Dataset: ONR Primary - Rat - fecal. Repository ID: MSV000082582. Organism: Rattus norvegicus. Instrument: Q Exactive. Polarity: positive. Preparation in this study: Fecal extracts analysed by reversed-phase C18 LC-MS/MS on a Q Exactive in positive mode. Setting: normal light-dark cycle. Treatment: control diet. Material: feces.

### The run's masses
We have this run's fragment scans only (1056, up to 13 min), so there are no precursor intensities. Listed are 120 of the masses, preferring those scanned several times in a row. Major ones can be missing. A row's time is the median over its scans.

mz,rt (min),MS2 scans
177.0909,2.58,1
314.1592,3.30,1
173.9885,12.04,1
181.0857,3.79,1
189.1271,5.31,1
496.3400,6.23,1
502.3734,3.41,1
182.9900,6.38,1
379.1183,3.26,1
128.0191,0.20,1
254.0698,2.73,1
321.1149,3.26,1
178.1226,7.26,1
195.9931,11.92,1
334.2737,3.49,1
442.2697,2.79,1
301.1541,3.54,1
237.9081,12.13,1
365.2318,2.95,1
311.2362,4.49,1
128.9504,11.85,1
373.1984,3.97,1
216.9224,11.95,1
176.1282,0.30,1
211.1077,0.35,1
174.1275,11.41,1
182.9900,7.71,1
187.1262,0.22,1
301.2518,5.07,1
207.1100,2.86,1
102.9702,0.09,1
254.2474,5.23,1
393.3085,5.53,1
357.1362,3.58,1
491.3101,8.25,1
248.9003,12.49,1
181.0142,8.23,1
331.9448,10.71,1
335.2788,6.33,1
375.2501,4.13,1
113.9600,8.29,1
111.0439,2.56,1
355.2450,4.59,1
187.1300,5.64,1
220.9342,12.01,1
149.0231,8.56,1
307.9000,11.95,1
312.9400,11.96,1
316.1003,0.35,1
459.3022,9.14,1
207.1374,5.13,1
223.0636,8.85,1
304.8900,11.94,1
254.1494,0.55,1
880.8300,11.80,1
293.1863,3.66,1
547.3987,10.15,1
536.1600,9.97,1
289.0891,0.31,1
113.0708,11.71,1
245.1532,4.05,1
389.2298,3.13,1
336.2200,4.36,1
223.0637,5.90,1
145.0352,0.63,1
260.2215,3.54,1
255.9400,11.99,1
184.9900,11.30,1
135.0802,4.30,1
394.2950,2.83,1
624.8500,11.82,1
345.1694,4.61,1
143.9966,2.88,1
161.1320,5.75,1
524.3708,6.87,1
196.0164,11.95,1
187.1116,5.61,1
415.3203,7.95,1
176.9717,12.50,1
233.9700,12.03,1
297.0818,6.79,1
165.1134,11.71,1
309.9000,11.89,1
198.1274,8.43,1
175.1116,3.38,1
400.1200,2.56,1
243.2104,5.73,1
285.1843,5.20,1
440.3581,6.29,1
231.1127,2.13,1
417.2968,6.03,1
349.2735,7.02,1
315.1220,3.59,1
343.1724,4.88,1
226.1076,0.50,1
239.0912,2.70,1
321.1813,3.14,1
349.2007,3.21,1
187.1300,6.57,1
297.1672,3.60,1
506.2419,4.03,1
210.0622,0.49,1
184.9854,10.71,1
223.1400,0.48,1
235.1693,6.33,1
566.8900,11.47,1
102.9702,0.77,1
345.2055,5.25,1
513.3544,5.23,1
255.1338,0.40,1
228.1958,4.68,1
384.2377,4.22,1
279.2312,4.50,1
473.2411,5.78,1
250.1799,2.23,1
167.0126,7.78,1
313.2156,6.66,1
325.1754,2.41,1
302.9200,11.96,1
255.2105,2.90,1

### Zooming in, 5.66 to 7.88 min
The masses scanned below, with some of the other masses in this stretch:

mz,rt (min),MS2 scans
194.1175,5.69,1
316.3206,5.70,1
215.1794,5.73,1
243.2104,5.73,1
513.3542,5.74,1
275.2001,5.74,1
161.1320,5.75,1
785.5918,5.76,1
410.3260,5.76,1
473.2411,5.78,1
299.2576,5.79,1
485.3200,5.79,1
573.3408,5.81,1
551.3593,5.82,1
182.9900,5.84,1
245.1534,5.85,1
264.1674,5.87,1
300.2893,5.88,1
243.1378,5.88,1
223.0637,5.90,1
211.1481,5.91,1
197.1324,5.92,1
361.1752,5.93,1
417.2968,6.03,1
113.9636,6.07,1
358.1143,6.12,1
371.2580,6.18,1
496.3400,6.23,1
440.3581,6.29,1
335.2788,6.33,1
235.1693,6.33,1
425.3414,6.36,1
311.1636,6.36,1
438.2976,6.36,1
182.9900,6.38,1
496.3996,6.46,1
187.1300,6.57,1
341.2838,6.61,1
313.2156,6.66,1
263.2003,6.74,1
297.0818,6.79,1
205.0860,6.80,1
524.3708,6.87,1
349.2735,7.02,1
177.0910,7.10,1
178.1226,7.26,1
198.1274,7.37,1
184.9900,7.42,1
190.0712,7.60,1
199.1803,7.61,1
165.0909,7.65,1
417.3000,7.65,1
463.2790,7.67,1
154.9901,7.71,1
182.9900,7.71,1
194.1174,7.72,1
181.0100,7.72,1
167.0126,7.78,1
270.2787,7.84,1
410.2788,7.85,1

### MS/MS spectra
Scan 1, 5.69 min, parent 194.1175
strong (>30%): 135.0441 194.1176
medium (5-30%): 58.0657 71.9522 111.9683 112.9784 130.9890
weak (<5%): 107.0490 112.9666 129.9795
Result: Likely formula C11H16NO2 ([M]+, ion C11H16NO2+).
Assigned peaks:
194.1176: C11H16NO2+ precursor
135.0441: C8H7O2+
107.0490: C7H7O+
58.0657: C3H8N+
Chance of each structure for C11H16NO2 [M]+:
(4-carboxyphenyl)methyl-trimethylazanium, C[N+](C)(C)Cc1ccc(C(=O)O)cc1 0.48
(3-carboxyphenyl)methyl-trimethylazanium, C[N+](C)(C)Cc1cccc(C(=O)O)c1 0.03
none of these 0.49

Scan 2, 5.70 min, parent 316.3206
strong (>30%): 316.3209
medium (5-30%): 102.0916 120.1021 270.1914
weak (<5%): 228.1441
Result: Ion formula C19H42NO2+; adduct and structure open.
Assigned peaks:
316.3209: C19H42NO2+ precursor
120.1021: C5H14NO2+
102.0916: C5H12NO+

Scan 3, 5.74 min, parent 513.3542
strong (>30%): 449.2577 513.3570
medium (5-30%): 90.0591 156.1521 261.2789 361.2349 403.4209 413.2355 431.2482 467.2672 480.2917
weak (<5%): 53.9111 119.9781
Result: Ion formula probably C30H50NaO5+. This scan alone may not settle the call.

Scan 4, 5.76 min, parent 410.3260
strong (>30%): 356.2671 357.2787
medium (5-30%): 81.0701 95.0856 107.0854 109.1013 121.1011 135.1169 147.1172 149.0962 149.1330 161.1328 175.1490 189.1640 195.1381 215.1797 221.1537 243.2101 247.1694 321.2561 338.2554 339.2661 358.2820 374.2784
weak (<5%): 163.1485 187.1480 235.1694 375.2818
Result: [M+NH4]+ of C24H40O4; probably Deoxycholic acid, CC(CCC(=O)O)C1CCC2C3CCC4CC(O)CCC4(C)C3CC(O)C12C or a near isomer. Class: Steroids and steroid derivatives.
Assigned peaks:
357.2787: C24H37O2+
235.1694: C15H23O2+
221.1537: C14H21O2+
215.1797: C16H23+
195.1381: C12H19O2+
189.1640: C14H21+
187.1480: C14H19+
175.1490: C13H19+
163.1485: C12H19+
161.1328: C12H17+
149.1330: C11H17+
149.0962: C10H13O+
147.1172: C11H15+
135.1169: C10H15+
121.1011: C9H13+
109.1013: C8H13+
107.0854: C8H11+
95.0856: C7H11+
81.0701: C6H9+
Chance of each structure for C24H40O4 [M+NH4]+:
Deoxycholic acid, CC(CCC(=O)O)C1CCC2C3CCC4CC(O)CCC4(C)C3CC(O)C12C 0.35
Hyodeoxycholic acid, CC(CCC(=O)O)C1CCC2C3CC(O)C4CC(O)CCC4(C)C3CCC12C 0.08
ChenoDeoxyCholic acid, CC(CCC(=O)O)C1CCC2C3C(O)CC4CC(O)CCC4(C)C3CCC12C 0.08
CC(CCC(=O)O)C1CCC2C3CCC4CC(O)CCC4(C)C3C(O)CC12C 0.04
11beta,12beta-Dihydroxy-5beta-cholan-24-oic Acid, CC(CCC(=O)O)C1CCC2C3CCC4CCCCC4(C)C3C(O)C(O)C12C 0.04
none of these 0.41

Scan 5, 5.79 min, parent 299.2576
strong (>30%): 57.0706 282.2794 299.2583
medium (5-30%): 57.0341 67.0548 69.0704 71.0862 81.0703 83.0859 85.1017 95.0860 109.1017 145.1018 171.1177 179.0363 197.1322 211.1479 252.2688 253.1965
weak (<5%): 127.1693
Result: Ion formula C18H35O3+; adduct and structure open. Class: Glycerolipids.
Assigned peaks:
299.2583: C18H35O3+ precursor
145.1018: C11H13+
109.1017: C8H13+
95.0860: C7H11+
85.1017: C6H13+
83.0859: C6H11+
81.0703: C6H9+
71.0862: C5H11+
69.0704: C5H9+
67.0548: C5H7+
57.0706: C4H9+
57.0341: C3H5O+

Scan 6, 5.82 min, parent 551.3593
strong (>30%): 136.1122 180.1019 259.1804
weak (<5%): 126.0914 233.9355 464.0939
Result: Low-mass fragments fit 136.1122 C9H14N+. Formula candidates: C32H47N4O4+ 0.14.

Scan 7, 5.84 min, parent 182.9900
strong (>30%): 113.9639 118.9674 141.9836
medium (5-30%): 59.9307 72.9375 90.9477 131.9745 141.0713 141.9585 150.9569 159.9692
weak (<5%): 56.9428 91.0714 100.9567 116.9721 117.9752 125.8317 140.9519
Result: Likely inorganic or metal-containing ion.

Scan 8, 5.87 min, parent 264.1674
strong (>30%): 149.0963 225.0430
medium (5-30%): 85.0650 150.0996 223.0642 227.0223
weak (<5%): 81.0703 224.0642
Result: Ion formula probably C16H23O3+. What was isolated is the M+1 isotope of that ion.

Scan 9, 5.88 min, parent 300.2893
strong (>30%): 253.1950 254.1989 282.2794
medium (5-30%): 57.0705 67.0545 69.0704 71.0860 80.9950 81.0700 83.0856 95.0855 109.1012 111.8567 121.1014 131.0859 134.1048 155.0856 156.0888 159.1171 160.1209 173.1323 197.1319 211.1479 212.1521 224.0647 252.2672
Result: Likely formula C18H37NO2 ([M+H]+, ion C18H38NO2+).

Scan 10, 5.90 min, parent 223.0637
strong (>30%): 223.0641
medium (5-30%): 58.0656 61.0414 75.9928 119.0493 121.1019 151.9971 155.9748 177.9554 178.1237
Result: Likely inorganic or metal-containing ion. This scan alone may not settle the call.

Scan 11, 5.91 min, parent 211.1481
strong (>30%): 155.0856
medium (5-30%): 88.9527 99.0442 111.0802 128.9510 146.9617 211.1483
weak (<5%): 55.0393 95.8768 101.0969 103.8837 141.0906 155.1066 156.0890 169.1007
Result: Ion formula C16H19+; adduct and structure open. This scan alone may not settle the call.
Assigned peaks:
211.1483: C16H19+ precursor
155.0856: C12H11+

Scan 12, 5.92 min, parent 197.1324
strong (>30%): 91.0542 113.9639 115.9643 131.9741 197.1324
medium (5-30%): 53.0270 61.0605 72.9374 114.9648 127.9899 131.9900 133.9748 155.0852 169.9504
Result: Ion formula probably C15H17+. This scan alone may not settle the call. Some main peaks are unassigned, so the spectrum may be mixed.

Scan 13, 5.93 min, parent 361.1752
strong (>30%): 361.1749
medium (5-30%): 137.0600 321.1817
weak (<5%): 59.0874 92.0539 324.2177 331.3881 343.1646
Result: Mass differences fit H2O to 343.1646. Formula candidates: C19H25N2O5+ 0.77. If right, neutral C19H24N2O5, [M+H]+. Under C19H25N2O5+: fragments: 343.1646 C19H23N2O4+, 137.0600 C8H9O2+.

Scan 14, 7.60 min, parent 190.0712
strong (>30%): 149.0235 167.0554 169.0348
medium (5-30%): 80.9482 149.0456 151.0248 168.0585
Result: Likely siloxane background ion.

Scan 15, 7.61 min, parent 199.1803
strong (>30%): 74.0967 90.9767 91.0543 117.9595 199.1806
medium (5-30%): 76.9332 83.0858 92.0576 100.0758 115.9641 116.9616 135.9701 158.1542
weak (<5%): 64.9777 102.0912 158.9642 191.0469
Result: Ion formula probably C11H23N2O+.
Assigned peaks:
199.1806: C11H23N2O+ precursor
158.1542: C9H20NO+
102.0912: C5H12NO+
100.0758: C5H10NO+
91.0543: C7H7+
83.0858: C6H11+
74.0967: C4H12N+
Chance of each structure for C11H22N2O [M+H]+:
3-cyclohexyl-1,1-diethylurea, CCN(CC)C(=O)NC1CCCCC1 0.49
none of these 0.51

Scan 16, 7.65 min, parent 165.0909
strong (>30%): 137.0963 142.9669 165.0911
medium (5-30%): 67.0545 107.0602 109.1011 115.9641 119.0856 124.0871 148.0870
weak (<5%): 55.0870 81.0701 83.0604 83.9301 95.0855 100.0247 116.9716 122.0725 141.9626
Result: Ion formula C10H13O2+; adduct and structure open. Possibly formed in the source.

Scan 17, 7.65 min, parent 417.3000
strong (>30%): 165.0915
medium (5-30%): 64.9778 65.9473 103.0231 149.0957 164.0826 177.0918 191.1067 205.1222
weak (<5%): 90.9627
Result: Likely formula C26H40O4 ([M+H]+, ion C26H41O4+).
Assigned peaks:
205.1222: C13H17O2+
191.1067: C12H15O2+
177.0918: C11H13O2+
165.0915: C10H13O2+
149.0957: C10H13O+
Chance of each structure for C26H40O4 [M+H]+:
Cc1c(C)c2c(c(C)c1OCC(=O)O)CCC(C)(C=CCC(C)CCCC(C)C)O2 0.07
CC(=CCCCCC(C)C(=O)O)CCCC1(C)CCc2c(C)c(O)c(C)c(C)c2O1 0.05
CCCCCCCC=CC1(C)CCc2c(C)c(OCCCC(=O)O)c(C)c(C)c2O1 0.04
CC(=CCCC(C)CCCC1(C)CCc2c(C)c(O)c(C)c(C)c2O1)CCC(=O)O (in silico) 0.03
none of these 0.81

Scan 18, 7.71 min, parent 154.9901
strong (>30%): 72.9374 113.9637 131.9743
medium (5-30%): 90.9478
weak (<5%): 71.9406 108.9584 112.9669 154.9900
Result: Likely inorganic or metal-containing ion.

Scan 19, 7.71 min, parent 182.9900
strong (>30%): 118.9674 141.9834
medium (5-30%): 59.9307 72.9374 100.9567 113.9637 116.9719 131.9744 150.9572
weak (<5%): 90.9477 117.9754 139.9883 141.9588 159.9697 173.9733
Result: Likely inorganic or metal-containing ion.

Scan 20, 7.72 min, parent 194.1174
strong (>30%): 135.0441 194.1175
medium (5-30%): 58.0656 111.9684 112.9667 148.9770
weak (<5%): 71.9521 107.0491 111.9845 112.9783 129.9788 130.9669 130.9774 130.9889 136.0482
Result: Likely formula C11H16NO2 ([M]+, ion C11H16NO2+).
Assigned peaks:
194.1175: C11H16NO2+ precursor
135.0441: C8H7O2+
107.0491: C7H7O+
58.0656: C3H8N+
Chance of each structure for C11H16NO2 [M]+:
(4-carboxyphenyl)methyl-trimethylazanium, C[N+](C)(C)Cc1ccc(C(=O)O)cc1 0.53
none of these 0.47

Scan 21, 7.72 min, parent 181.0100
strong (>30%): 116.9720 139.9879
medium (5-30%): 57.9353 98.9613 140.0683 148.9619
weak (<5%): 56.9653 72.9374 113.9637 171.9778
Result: Likely inorganic or metal-containing ion.

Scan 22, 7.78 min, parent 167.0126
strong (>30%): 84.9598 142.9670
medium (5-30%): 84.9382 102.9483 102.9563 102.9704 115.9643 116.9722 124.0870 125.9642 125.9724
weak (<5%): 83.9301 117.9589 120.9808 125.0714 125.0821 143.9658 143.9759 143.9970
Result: Likely inorganic or metal-containing ion.

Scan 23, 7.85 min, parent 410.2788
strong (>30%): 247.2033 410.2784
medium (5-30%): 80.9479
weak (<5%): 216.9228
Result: Ion formula probably C25H36N3O2+. This scan alone may not settle the call.
Assigned peaks:
410.2784: C25H36N3O2+ precursor
247.2033: C15H25N3+•

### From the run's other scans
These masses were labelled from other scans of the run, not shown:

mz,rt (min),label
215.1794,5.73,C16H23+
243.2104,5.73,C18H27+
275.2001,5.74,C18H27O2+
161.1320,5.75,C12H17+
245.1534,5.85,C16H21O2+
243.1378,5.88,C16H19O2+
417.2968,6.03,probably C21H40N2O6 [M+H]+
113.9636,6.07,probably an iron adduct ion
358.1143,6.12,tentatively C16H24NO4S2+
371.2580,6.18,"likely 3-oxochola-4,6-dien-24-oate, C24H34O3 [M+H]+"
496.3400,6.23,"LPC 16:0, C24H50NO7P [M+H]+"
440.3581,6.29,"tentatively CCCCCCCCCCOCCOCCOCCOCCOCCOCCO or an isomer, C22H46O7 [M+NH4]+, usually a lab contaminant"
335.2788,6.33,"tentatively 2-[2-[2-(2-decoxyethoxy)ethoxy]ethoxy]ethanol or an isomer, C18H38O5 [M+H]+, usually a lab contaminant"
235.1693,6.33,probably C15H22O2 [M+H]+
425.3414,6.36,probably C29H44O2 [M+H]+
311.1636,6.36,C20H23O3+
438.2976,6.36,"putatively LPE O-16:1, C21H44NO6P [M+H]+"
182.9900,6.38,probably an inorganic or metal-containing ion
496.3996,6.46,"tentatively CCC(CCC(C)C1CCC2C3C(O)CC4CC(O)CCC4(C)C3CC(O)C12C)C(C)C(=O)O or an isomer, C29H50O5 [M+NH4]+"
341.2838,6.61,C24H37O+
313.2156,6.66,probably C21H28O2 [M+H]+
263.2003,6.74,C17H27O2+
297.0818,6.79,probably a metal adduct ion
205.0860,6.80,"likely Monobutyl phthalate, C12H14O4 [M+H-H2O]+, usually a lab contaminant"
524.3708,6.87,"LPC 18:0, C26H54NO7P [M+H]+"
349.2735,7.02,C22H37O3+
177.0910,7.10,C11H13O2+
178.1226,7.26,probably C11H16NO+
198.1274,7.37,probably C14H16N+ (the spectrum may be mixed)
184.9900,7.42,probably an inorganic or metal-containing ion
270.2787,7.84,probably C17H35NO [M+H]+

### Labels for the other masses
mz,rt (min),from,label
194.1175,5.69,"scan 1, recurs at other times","probably C11H16NO2 [M]+ (perhaps background, or a peak's tail)"
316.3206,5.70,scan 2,C19H42NO2+
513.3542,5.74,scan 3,tentatively C30H50NaO5+
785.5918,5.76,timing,probably [2M+H]+ of the molecule that gives 410.3260 (likely Deoxycholic acid or an isomer)
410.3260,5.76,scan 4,"likely Deoxycholic acid or an isomer, C24H40O4 [M+NH4]+"
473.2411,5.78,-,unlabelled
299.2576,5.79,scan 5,C18H35O3+
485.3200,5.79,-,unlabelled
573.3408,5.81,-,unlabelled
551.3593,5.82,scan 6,unlabelled
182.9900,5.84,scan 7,probably an inorganic or metal-containing ion
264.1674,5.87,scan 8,perhaps an isotope peak of C16H23O3+
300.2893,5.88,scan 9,probably C18H37NO2 [M+H]+
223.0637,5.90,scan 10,probably an inorganic or metal-containing ion
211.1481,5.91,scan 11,probably C16H19+
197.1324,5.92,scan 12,tentatively C15H17+ (the spectrum may be mixed)
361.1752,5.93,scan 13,unlabelled
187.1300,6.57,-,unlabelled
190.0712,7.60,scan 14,probably a siloxane background ion
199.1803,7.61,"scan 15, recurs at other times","tentatively C11H23N2O+ (perhaps background, or a peak's tail)"
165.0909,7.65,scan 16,probably C10H13O2+
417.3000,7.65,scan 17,probably C26H40O4 [M+H]+
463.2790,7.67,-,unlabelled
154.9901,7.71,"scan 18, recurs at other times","probably an inorganic or metal-containing ion (perhaps background, or a peak's tail)"
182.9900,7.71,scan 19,probably an inorganic or metal-containing ion
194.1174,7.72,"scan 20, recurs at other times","probably C11H16NO2 [M]+ (perhaps background, or a peak's tail)"
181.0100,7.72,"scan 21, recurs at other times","probably an inorganic or metal-containing ion (perhaps background, or a peak's tail)"
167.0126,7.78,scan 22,probably an inorganic or metal-containing ion
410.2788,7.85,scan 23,tentatively C25H36N3O2+

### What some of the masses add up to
- At 5.76 min, 2 masses probably come from one molecule, likely Deoxycholic acid or an isomer (C24H40O4): 410.3260 [M+NH4]+ and 785.5918 [2M+H]+.